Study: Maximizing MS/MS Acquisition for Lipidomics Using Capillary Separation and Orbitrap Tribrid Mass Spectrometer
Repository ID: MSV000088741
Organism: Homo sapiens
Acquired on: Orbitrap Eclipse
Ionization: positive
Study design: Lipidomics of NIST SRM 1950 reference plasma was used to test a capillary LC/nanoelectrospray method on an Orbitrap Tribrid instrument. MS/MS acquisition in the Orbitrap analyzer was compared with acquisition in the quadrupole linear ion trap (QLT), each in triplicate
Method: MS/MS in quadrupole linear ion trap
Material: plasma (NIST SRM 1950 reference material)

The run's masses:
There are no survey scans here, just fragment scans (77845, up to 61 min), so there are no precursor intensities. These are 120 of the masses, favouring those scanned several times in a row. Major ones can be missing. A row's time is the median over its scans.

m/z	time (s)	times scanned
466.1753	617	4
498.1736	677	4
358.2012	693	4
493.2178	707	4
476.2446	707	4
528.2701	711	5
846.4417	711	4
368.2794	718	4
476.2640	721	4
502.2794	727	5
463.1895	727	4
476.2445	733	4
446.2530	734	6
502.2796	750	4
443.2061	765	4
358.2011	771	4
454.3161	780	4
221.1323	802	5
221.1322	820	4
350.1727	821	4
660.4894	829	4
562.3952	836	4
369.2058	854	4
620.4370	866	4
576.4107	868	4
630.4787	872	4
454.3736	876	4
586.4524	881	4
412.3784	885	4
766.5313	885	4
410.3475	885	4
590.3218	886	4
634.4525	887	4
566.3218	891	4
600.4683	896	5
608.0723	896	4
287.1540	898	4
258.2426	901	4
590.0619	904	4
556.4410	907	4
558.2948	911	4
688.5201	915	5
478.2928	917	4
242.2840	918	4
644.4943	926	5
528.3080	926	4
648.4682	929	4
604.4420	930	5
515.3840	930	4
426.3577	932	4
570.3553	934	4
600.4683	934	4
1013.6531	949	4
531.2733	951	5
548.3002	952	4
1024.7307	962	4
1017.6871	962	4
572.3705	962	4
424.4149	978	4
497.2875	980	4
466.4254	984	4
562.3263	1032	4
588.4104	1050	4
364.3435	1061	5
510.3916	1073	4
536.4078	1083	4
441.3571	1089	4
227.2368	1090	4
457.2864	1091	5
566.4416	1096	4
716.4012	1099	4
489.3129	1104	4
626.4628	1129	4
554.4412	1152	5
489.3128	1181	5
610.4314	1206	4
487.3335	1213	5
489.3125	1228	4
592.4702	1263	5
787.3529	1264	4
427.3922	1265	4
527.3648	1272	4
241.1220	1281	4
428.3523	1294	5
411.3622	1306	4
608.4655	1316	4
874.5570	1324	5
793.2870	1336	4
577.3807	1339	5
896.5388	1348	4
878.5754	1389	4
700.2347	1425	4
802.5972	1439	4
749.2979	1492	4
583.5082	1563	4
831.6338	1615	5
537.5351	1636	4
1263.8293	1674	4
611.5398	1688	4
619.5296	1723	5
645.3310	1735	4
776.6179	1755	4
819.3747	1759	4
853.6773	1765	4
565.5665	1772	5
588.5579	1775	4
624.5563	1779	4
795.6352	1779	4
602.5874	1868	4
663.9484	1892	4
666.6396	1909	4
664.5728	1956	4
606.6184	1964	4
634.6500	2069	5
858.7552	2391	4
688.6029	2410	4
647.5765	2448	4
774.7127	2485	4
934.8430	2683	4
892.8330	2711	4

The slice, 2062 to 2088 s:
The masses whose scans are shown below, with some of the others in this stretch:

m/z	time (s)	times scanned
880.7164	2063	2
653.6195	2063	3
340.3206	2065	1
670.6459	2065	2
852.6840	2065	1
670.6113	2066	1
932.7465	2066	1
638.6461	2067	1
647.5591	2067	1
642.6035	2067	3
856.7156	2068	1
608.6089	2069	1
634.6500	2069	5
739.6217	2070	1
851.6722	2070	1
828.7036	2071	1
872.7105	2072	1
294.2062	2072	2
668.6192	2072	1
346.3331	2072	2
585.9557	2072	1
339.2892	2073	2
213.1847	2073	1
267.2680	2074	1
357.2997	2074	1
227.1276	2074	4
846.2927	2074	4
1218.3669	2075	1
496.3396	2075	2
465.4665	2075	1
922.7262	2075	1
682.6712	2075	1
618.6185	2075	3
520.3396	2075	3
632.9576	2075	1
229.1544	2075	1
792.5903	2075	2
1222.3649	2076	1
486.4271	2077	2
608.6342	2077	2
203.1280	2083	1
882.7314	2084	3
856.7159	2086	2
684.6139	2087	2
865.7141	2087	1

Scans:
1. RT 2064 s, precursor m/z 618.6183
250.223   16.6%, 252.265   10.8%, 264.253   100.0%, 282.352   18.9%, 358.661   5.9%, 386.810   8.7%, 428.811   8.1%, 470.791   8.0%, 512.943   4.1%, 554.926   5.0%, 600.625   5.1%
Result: Tentative composition C41H80NO2+. Much of the strong signal is not assigned to this ion.

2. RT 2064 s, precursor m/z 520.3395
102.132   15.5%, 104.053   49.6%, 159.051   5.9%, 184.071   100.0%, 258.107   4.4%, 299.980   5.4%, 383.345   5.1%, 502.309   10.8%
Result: Tentative composition C26H51NO7P+.

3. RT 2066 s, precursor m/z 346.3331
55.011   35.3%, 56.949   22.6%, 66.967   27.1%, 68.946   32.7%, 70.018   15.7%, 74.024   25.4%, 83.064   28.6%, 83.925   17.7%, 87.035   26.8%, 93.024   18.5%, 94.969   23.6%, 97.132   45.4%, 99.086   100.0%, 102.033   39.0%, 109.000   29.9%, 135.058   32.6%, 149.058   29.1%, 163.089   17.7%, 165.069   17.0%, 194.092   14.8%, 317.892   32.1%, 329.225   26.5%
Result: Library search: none. No confident formula.

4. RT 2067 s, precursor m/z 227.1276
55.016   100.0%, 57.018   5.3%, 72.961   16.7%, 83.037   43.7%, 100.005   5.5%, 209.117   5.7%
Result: The ion is C12H19O4+. A better scan would help confirm this. Much of the strong signal is not assigned to this ion.

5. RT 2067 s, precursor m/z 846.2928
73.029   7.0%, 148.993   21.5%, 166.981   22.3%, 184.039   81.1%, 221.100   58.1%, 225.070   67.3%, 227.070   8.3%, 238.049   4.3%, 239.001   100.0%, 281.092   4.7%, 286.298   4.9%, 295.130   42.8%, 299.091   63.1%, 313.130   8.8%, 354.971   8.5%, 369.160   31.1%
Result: Reads as siloxane background ion. A better scan would help confirm this. (p = 0.93)

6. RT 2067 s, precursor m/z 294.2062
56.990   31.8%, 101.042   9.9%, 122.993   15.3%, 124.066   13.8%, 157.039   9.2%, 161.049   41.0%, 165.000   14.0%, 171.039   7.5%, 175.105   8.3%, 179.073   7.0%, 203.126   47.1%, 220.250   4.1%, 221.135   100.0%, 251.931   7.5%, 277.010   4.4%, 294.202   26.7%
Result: Tentative composition C17H28NO3+. Much of the strong signal is not assigned to this ion.

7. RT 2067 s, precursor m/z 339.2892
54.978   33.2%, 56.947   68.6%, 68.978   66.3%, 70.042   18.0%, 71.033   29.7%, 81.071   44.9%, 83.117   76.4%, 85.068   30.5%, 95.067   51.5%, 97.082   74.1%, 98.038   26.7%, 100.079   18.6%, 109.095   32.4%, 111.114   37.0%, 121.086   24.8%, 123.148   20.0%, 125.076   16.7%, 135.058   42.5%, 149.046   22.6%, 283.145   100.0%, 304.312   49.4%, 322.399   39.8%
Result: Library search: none. No confident formula.

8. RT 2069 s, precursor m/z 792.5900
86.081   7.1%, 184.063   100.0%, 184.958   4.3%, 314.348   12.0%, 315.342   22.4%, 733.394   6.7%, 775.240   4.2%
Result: Tentative composition C46H83NO7P+.

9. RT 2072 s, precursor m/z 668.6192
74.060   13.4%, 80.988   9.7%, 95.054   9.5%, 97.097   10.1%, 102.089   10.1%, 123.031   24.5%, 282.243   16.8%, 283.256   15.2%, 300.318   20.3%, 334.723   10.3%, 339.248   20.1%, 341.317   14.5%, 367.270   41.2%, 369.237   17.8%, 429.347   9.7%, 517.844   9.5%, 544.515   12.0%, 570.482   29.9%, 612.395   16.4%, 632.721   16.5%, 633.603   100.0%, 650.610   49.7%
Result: Probably Cer 41:1;O4, C41H81NO5, as [M+H]+.

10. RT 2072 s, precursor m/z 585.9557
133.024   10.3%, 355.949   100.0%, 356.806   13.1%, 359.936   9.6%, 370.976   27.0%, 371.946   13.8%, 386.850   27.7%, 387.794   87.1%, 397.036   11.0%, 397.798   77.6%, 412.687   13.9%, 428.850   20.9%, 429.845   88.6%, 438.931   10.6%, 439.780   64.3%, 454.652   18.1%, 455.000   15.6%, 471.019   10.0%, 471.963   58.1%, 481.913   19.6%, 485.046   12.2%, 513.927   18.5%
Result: Reads as inorganic or metal-containing ion. (p = 0.65)

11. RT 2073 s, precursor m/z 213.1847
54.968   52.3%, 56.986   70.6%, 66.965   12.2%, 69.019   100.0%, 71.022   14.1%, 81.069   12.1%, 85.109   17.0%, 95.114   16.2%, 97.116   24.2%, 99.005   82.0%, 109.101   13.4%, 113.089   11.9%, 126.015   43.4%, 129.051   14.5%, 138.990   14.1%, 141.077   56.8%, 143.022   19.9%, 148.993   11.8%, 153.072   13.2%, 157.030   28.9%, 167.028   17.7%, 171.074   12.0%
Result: Tentative composition C13H25O2+. Much of the strong signal is not assigned to this ion.

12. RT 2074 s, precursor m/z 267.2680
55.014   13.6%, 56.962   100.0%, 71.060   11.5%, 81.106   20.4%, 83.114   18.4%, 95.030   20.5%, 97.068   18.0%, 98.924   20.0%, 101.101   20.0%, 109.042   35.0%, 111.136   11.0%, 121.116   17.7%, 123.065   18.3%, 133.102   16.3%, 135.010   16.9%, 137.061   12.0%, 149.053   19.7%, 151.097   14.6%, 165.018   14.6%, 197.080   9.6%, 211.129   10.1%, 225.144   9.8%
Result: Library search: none. No confident formula.

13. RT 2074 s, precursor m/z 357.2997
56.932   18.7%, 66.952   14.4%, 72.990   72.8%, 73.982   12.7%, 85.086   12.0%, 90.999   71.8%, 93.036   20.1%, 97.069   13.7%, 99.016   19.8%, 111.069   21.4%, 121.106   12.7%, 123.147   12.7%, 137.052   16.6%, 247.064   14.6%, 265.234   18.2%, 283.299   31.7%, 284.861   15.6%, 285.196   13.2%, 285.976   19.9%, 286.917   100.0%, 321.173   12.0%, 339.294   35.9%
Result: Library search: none. No confident formula. Neutral losses: C2H2O3 to 283.299.

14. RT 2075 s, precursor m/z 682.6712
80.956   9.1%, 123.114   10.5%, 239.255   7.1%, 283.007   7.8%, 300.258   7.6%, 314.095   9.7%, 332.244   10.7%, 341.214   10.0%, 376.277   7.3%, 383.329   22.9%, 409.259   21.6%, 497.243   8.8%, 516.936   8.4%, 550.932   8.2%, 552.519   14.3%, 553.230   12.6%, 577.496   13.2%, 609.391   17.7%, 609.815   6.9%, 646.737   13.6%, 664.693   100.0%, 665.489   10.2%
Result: Tentative composition C43H88NO4+. Much of the strong signal is not assigned to this ion.

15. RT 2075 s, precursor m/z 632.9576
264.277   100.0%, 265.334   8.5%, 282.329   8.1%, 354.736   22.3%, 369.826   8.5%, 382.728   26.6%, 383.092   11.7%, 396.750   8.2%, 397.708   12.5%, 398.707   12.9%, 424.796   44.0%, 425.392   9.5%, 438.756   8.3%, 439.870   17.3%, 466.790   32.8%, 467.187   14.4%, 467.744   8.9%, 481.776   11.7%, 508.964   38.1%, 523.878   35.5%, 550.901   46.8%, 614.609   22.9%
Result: Reads as inorganic or metal-containing ion. (p = 0.65)

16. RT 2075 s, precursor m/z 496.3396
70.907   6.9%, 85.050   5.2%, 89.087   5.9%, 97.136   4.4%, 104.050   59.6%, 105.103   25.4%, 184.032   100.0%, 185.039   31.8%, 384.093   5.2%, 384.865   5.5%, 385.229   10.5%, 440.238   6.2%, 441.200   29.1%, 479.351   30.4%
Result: Tentative composition C24H51NO7P+. A better scan would help confirm this.

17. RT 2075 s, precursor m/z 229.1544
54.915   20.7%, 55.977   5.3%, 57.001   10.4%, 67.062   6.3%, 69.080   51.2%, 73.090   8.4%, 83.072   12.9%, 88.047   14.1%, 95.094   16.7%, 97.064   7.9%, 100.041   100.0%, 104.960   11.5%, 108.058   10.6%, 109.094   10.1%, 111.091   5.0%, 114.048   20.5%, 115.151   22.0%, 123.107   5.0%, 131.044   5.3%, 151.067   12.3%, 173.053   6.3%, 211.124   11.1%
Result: Tentative composition C11H21N2O3+. A better scan would help confirm this. Much of the strong signal is not assigned to this ion.

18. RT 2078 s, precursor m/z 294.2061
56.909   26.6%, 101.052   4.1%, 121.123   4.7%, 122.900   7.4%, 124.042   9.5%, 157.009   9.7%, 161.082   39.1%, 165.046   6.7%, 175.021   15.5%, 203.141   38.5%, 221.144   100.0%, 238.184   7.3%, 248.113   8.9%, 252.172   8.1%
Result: Tentative composition C17H28NO3+. Much of the strong signal is not assigned to this ion.

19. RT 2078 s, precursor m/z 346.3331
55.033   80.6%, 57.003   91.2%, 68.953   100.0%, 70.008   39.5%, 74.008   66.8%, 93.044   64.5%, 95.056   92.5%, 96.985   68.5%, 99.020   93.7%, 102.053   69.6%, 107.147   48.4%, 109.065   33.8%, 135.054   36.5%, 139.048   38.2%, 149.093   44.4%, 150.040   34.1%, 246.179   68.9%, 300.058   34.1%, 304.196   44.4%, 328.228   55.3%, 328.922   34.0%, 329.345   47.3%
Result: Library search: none. No confident formula.

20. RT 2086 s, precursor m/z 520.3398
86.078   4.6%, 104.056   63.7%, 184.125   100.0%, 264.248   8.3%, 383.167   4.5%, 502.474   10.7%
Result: C26H51NO7P+; most likely C26H50NO7P as [M+H]+. No structure assigned. A better scan would help confirm this. (p = 0.79)

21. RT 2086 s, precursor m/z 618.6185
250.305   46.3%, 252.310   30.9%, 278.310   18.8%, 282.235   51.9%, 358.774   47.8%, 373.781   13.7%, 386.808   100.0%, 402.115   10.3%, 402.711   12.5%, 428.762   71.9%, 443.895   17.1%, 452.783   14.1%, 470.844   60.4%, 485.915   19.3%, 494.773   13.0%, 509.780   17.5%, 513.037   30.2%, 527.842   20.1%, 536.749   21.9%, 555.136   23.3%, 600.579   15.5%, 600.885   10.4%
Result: Reads as inorganic or metal-containing ion. (p = 0.65)

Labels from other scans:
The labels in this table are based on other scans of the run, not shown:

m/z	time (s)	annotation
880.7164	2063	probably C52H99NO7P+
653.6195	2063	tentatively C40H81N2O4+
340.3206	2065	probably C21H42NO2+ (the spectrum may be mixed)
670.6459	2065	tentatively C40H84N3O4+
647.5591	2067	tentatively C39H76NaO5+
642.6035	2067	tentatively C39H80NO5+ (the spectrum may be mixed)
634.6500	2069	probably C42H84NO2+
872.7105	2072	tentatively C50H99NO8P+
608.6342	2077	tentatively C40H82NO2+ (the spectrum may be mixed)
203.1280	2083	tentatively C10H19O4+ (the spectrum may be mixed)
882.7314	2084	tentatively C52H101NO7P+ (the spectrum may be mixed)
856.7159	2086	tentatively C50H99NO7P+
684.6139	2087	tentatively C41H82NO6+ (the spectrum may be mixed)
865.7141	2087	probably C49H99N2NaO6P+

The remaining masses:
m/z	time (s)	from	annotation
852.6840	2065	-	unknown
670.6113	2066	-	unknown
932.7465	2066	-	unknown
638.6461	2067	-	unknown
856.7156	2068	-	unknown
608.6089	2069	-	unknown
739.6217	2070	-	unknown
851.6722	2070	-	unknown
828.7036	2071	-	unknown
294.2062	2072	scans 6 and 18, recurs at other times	tentatively C17H28NO3+ (the spectrum may be mixed) (perhaps background, or a peak's tail)
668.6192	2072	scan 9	likely Cer 41:1;O4, C41H81NO5 [M+H]+
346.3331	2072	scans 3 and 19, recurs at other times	unknown (perhaps background, or a peak's tail)
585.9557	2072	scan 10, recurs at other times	probably an inorganic or metal-containing ion (perhaps background, or a peak's tail)
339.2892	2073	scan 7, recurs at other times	unknown (perhaps background, or a peak's tail)
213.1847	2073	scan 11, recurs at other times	tentatively C13H25O2+ (the spectrum may be mixed) (perhaps background, or a peak's tail)
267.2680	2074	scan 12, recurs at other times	unknown (perhaps background, or a peak's tail)
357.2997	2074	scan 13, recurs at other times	unknown (perhaps background, or a peak's tail)
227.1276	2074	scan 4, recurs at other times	probably C12H19O4+ (the spectrum may be mixed) (perhaps background, or a peak's tail)
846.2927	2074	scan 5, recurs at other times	probably a siloxane background ion (perhaps background, or a peak's tail)
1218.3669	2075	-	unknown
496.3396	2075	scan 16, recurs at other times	tentatively C24H51NO7P+ (perhaps background, or a peak's tail)
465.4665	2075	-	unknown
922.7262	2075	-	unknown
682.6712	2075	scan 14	tentatively C43H88NO4+ (the spectrum may be mixed)
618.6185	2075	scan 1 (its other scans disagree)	tentatively C41H80NO2+ (the spectrum may be mixed)
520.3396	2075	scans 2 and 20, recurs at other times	probably C26H50NO7P [M+H]+ (perhaps background, or a peak's tail)
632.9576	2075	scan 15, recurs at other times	probably an inorganic or metal-containing ion (perhaps background, or a peak's tail)
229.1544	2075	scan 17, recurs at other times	tentatively C11H21N2O3+ (the spectrum may be mixed) (perhaps background, or a peak's tail)
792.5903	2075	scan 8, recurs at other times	tentatively C46H83NO7P+ (perhaps background, or a peak's tail)
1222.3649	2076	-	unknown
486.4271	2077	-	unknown